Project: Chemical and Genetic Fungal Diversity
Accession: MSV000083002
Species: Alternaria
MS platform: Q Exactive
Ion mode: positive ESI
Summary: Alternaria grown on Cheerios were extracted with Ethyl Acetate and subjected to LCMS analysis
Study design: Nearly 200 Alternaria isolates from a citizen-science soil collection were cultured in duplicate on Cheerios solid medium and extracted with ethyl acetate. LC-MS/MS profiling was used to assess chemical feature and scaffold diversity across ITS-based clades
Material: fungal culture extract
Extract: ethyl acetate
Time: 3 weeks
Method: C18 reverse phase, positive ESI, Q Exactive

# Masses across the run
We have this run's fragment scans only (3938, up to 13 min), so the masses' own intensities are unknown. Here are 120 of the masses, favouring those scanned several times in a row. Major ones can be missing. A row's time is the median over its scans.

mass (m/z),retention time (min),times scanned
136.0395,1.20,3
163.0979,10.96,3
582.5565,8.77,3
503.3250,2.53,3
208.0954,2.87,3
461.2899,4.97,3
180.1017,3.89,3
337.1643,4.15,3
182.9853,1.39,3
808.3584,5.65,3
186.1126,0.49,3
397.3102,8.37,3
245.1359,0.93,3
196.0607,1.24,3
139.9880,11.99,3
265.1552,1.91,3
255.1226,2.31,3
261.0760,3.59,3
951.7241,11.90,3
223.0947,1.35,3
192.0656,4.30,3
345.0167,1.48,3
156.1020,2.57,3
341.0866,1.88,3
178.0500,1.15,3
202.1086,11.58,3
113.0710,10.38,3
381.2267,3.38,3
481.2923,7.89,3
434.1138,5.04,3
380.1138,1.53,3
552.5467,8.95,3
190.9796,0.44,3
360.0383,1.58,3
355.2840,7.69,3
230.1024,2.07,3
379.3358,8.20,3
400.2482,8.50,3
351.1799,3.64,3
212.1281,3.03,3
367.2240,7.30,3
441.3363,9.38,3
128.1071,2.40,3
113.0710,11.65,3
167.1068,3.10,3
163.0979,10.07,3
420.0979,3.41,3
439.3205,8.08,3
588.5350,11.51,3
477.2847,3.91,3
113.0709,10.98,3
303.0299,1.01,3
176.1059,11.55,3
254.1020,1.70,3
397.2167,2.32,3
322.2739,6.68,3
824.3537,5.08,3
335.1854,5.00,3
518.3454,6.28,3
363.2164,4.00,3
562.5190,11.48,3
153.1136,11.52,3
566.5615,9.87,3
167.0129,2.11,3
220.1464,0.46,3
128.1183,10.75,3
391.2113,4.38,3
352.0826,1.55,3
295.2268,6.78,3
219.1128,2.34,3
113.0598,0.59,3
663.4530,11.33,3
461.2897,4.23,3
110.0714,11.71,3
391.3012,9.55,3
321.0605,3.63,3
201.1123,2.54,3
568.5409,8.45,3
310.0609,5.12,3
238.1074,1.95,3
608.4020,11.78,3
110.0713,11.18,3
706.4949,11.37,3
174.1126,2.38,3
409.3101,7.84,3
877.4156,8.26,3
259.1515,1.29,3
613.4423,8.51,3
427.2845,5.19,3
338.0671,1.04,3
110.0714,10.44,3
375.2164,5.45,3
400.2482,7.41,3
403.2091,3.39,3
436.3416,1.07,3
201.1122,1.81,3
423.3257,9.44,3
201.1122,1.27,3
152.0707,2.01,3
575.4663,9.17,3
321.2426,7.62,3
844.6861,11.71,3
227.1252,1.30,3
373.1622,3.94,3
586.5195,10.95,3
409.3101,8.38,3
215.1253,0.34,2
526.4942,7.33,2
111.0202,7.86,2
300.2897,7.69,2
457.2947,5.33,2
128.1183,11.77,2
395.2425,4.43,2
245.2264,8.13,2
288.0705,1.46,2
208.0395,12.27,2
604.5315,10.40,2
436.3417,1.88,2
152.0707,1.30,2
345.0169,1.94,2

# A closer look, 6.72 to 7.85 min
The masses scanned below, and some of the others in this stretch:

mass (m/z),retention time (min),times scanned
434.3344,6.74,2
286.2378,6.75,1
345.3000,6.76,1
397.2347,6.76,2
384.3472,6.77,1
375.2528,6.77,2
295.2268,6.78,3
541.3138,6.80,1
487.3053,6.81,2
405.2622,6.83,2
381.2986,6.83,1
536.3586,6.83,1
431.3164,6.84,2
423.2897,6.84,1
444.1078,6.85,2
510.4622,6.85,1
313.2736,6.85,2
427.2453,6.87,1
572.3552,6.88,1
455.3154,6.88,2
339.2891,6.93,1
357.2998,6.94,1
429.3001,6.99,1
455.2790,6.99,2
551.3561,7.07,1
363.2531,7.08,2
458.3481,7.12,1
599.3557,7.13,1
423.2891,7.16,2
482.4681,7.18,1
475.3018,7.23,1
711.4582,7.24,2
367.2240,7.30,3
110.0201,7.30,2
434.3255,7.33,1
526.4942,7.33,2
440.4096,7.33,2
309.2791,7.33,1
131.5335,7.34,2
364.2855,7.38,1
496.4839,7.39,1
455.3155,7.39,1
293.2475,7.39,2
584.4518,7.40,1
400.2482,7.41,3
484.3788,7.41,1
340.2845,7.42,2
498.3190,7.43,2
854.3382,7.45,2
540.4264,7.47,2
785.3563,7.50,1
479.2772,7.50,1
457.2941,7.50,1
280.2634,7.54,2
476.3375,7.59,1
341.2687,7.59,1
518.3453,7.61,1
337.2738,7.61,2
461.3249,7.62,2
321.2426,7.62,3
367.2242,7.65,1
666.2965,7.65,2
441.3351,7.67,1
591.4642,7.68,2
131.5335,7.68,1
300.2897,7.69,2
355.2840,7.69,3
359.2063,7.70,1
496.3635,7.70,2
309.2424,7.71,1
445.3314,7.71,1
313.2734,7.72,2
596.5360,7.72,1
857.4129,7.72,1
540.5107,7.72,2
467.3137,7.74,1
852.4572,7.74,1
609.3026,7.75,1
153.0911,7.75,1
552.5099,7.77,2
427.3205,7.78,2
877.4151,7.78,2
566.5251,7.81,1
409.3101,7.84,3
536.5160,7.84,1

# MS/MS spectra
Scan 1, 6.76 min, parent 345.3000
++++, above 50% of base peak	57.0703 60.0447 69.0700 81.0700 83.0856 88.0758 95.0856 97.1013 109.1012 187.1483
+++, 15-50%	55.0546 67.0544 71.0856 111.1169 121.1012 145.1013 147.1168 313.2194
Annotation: Assigned ions: 109.1012 C8H13+, 83.0856 C6H11+. C20H41O4+; most likely C20H40O4 as [M+H]+. No structure assigned. Class: Fatty Acyls.

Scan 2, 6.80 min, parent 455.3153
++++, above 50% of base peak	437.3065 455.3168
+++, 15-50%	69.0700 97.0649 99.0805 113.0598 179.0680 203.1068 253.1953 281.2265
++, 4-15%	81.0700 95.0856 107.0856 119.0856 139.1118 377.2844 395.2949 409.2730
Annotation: Mass differences fit C2H6O to 409.2730, C2H4O2 to 395.2949. Best ion formula, uncertain: C29H43O4+. A better scan would help confirm this.

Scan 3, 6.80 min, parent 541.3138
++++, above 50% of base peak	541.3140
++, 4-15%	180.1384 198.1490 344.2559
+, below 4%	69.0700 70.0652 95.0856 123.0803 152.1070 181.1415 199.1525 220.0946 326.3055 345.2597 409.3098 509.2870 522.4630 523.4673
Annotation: Mass differences fit CH4O to 509.2870. Small ions: 152.1070 C9H14NO+, 123.0803 C8H11O+, 95.0856 C7H11+, 70.0652 C4H8N+, 69.0700 C5H9+. No formula scored well. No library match.

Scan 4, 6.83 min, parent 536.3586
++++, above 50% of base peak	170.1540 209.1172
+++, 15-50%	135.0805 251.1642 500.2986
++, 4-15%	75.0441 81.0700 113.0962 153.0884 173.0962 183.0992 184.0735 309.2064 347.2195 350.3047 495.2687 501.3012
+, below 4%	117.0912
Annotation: Ion formula C30H50NO7+; adduct and structure open. Class: Benzene and substituted derivatives. A better scan would help confirm this.

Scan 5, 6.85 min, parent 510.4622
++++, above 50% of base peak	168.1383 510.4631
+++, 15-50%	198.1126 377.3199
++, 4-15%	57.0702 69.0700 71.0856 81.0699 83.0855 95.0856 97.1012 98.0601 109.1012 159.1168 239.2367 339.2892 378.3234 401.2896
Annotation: Small ions: 168.1383 C10H18NO+, 95.0856 C7H11+, 83.0855 C6H11+, 69.0700 C5H9+, 57.0702 C4H9+. No formula scored well. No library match.

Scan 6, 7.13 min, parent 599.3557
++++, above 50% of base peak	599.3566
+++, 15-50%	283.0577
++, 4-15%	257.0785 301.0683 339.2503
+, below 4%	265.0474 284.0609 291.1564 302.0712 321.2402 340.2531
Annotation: C33H52NaO8+; most likely C33H52O8 as [M+Na]+. No structure assigned.

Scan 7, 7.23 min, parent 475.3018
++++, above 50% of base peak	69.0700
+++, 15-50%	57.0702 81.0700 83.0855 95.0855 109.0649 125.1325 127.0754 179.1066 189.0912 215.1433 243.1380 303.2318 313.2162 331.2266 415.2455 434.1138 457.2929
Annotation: Small ions: 127.0754 C7H11O2+, 83.0855 C6H11+, 81.0700 C6H9+, 69.0700 C5H9+, 57.0702 C4H9+. Candidate ion formulas, none certain: C23H43N2O8+, score 0.66; C26H44NaO6+, score 0.09. The first would be C23H42N2O8 as [M+H]+. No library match.

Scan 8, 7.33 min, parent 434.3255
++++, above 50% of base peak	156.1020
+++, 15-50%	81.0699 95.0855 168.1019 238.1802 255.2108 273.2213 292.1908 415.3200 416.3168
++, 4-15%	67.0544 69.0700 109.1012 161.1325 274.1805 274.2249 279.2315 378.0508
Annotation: Best ion formula, uncertain: C26H44NO4+.

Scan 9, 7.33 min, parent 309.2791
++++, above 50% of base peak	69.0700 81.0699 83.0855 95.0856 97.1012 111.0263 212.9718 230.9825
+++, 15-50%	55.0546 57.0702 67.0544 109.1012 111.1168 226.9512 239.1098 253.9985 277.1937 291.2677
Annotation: Ion formula C20H37O2+; adduct and structure open.

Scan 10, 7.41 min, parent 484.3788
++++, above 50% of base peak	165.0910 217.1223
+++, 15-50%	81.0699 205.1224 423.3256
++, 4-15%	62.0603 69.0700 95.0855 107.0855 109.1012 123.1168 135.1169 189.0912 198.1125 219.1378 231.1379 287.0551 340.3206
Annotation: Best ion formula, uncertain: C31H50NO3+.

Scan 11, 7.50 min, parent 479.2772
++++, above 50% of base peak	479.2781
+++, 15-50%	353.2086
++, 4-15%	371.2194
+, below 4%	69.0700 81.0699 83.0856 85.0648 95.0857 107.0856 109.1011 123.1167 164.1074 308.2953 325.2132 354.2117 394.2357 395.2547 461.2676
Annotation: C28H40NaO5+; most likely C28H40O5 as [M+Na]+. No structure assigned.

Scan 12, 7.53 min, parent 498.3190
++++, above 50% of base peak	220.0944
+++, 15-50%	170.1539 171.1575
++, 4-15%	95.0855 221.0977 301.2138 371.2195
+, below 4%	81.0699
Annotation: Best ion formula, uncertain: C28H45NNaO5+. Another ion of the same compound would help confirm this.

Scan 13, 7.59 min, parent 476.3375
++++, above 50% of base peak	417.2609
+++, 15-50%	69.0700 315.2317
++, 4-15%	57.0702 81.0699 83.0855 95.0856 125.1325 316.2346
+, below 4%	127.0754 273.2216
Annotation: Peaks explained: 315.2317 C21H31O2+, 69.0700 C5H9+. C28H46NO5+; most likely C28H42O5 as [M+NH4]+. No structure assigned.

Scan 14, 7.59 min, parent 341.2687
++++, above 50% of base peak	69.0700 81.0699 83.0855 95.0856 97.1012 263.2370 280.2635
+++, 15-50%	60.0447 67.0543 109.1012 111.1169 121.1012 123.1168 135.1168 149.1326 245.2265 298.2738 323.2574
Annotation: Mass differences fit H2O to 323.2574. Fragments: 95.0856 C7H11+, 83.0855 C6H11+, 81.0699 C6H9+. C20H37O4+; most likely C20H36O4 as [M+H]+. No structure assigned.

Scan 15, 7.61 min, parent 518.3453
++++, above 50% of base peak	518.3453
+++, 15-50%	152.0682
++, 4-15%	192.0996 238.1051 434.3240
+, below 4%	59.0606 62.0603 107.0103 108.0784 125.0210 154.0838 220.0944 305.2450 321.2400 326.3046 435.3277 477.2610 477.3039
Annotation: C28H49NNaO6+; most likely C28H49NO6 as [M+Na]+. No structure assigned.

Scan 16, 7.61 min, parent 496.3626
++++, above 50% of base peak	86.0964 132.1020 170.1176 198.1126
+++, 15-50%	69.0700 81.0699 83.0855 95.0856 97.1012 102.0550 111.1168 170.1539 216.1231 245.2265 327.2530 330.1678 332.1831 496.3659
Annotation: C28H50NO6+; most likely C28H49NO6 as [M+H]+. No structure assigned.

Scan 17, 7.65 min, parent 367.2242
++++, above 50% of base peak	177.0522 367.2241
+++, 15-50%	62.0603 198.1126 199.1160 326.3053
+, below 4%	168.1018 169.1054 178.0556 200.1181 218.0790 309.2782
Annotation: C22H32NaO3+; most likely C22H32O3 as [M+Na]+. No structure assigned.

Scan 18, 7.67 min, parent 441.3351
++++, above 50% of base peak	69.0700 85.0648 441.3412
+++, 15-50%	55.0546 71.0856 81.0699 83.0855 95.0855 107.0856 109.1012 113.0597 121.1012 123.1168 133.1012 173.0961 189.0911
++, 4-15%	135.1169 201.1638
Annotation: Small ions: 113.0597 C6H9O2+, 95.0855 C7H11+, 85.0648 C5H9O+, 71.0856 C5H11+, 69.0700 C5H9+. No formula scored well. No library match.

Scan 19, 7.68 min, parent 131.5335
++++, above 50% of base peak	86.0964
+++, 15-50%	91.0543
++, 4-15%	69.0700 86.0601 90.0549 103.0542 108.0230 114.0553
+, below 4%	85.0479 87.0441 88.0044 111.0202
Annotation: No formula scored well. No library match.

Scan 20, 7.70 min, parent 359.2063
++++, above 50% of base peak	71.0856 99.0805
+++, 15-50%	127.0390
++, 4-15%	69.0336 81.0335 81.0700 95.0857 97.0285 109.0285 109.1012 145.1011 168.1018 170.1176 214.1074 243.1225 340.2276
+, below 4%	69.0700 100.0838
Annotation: Ion formula C18H31O7+; adduct and structure open. A better scan would help confirm this.

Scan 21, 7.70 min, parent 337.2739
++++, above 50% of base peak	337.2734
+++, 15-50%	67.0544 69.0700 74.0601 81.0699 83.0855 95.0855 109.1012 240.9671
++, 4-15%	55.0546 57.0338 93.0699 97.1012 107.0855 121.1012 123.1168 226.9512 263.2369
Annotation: Assigned ions: 109.1012 C8H13+, 95.0855 C7H11+, 83.0855 C6H11+, 81.0699 C6H9+, 69.0700 C5H9+, 67.0544 C5H7+. A weak lead: MG 18:2, C21H38O4, [M+H-H2O]+.

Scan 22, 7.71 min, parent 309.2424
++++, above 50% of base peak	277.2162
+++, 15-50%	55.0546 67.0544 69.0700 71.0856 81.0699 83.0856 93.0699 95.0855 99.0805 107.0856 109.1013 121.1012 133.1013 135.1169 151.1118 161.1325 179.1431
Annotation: Mass differences fit CH4O to 277.2162. Probably FA 18:3;O methyl ester, C19H32O3, as [M+H]+.

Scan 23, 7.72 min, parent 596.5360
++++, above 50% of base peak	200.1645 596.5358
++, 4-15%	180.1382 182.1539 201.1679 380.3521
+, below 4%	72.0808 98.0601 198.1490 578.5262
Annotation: Candidate ion formulas, none certain: C35H70N3O4+, score 0.39. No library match.

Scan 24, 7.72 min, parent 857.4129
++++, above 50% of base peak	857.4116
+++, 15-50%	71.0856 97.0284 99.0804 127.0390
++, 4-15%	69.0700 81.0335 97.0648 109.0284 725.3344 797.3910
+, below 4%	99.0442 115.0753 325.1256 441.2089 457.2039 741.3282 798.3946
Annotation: Mass differences fit C2H4O2 to 797.3910. Small ions: 127.0390 C6H7O3+, 109.0284 C6H5O2+, 99.0804 C6H11O+, 97.0284 C5H5O2+, 71.0856 C5H11+. No formula scored well. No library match.

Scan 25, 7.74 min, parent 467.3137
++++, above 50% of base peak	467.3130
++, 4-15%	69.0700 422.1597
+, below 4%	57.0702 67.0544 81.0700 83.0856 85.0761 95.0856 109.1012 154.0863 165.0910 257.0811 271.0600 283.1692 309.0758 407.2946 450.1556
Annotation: C28H44NaO4+; most likely C28H44O4 as [M+Na]+. No structure assigned. A better scan would help confirm this.

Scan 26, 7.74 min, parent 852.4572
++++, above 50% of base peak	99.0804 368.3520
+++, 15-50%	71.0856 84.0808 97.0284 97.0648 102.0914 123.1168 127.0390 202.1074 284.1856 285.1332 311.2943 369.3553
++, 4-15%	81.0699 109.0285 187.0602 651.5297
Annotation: Fragments: 368.3520 C23H46NO2+, 99.0804 C6H11O+. Best ion formula, uncertain: C40H70NO18+.

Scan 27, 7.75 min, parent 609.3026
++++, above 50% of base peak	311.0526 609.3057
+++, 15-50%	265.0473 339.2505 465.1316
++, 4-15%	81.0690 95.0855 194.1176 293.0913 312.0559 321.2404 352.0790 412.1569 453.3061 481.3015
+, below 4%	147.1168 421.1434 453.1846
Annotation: C33H46NaO9+; most likely C33H46O9 as [M+Na]+. No structure assigned.

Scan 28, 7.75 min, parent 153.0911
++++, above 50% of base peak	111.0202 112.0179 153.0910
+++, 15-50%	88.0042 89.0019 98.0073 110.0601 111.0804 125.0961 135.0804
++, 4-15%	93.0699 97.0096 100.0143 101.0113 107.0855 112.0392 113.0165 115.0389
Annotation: Mass differences fit H2O to 135.0804, CO to 125.0961, C2H2O to 111.0804, CH2O2 to 107.0855. Fragments: 135.0804 C9H11O+, 125.0961 C8H13O+, 111.0804 C7H11O+. Best ion formula, uncertain: C9H13O2+. Some main peaks are unassigned, so the spectrum may be mixed.

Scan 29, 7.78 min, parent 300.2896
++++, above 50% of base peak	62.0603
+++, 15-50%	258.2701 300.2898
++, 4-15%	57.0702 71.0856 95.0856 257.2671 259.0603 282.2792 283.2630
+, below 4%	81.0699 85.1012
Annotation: Neutral formula C18H37NO2 ([M+H]+); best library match Palmitoylethanolamide, SMILES CCCCCCCCCCCCCCCC(=O)NCCO. In shorthand, NAE 16:0. Branching and double-bond position are not determined by this spectrum. (Organic acids and derivatives > Carboximidic acids and derivatives)

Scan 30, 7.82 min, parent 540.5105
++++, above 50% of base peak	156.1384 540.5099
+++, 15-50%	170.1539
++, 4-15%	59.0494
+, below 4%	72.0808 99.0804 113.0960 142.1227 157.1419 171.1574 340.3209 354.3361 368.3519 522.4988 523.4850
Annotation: Fragments: 170.1539 C10H20NO+, 156.1384 C9H18NO+. C32H66N3O3+ fits the precursor's mass; [M+H]+ of C32H65N3O3. Structure not assigned.

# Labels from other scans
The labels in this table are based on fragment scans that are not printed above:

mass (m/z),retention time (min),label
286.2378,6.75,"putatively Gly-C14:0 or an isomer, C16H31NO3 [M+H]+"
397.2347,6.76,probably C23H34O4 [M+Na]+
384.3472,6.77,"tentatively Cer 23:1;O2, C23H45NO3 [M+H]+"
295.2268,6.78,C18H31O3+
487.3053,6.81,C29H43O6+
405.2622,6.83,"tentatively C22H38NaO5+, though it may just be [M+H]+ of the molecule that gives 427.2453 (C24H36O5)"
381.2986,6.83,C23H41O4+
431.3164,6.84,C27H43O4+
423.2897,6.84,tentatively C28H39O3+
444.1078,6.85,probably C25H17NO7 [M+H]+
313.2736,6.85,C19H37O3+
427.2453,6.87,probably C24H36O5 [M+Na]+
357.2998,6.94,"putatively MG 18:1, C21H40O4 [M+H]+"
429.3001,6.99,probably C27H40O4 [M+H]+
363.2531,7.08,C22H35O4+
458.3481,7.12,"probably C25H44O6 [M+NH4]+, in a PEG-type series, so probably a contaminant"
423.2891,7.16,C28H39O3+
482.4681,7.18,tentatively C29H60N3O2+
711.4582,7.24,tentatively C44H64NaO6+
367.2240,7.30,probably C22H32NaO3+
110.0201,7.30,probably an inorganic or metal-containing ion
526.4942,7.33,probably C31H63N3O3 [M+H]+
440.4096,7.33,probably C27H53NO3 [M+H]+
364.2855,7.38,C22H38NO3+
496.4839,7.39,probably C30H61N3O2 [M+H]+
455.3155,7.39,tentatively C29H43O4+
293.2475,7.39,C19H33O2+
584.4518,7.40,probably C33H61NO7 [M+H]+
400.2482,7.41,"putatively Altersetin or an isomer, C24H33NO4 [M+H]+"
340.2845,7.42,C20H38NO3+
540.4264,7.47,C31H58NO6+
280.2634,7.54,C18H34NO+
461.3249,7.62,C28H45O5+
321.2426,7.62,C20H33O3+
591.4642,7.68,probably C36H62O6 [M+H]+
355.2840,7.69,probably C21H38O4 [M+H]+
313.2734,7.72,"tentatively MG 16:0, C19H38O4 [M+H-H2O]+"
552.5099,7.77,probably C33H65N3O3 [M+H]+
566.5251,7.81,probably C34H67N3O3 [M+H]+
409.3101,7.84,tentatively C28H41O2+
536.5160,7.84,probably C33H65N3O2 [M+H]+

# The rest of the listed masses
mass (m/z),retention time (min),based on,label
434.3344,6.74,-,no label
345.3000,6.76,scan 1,probably C20H40O4 [M+H]+
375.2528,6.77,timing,probably [M+H]+ of the molecule that gives 397.2347 (C23H34O4)
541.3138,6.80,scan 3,no label
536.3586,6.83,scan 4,probably C30H50NO7+
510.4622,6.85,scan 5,no label
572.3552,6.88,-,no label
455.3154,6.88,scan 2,tentatively C29H43O4+
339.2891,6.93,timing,probably [M+H-H2O]+ of the molecule that gives 357.2998 (putatively MG 18:1)
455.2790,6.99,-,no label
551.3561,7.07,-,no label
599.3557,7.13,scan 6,probably C33H52O8 [M+Na]+
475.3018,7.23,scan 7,no label
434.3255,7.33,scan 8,tentatively C26H44NO4+
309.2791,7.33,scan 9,C20H37O2+
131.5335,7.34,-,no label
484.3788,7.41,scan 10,tentatively C31H50NO3+
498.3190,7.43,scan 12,tentatively C28H45NNaO5+
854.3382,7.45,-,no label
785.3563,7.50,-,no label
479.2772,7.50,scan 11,probably C28H40O5 [M+Na]+
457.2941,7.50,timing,probably [M+H]+ of the molecule that gives 479.2772 (C28H40O5)
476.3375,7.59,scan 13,probably C28H42O5 [M+NH4]+
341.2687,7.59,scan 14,probably C20H36O4 [M+H]+
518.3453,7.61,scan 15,probably C28H49NO6 [M+Na]+
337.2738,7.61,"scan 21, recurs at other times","tentatively MG 18:2, C21H38O4 [M+H-H2O]+ (perhaps background, or a peak's tail)"
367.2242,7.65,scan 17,probably C22H32O3 [M+Na]+
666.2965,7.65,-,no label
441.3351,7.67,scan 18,no label
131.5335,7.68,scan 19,no label
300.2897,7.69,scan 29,"putatively Palmitoylethanolamide or an isomer, C18H37NO2 [M+H]+"
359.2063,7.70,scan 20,probably C18H31O7+
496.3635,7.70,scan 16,probably C28H49NO6 [M+H]+
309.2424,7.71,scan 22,"likely FA 18:3;O methyl ester, C19H32O3 [M+H]+"
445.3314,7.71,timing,probably [M+H]+ of the molecule that gives 467.3137 (C28H44O4)
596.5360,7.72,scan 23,no label
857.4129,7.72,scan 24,no label
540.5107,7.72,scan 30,probably C32H65N3O3 [M+H]+
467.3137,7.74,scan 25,probably C28H44O4 [M+Na]+
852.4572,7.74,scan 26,tentatively C40H70NO18+
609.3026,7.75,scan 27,probably C33H46O9 [M+Na]+
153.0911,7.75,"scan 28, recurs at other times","tentatively C9H13O2+ (the spectrum may be mixed) (perhaps background, or a peak's tail)"
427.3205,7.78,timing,probably [M+H-H2O]+ of the molecule that gives 467.3137 (C28H44O4)
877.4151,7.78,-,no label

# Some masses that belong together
- At 6.76 min, 2 masses probably come from one molecule, C23H34O4: 397.2347 [M+Na]+ and 375.2528 [M+H]+.
- At 6.94 min, 2 masses probably come from one molecule, putatively MG 18:1 (C21H40O4): 357.2998 [M+H]+ and 339.2891 [M+H-H2O]+.
- At 7.50 min, 2 masses probably come from one molecule, C28H40O5: 479.2772 [M+Na]+ and 457.2941 [M+H]+.
- At 7.74 min, 3 masses probably come from one molecule, C28H44O4: 467.3137 [M+Na]+, 445.3314 [M+H]+ and 427.3205 [M+H-H2O]+.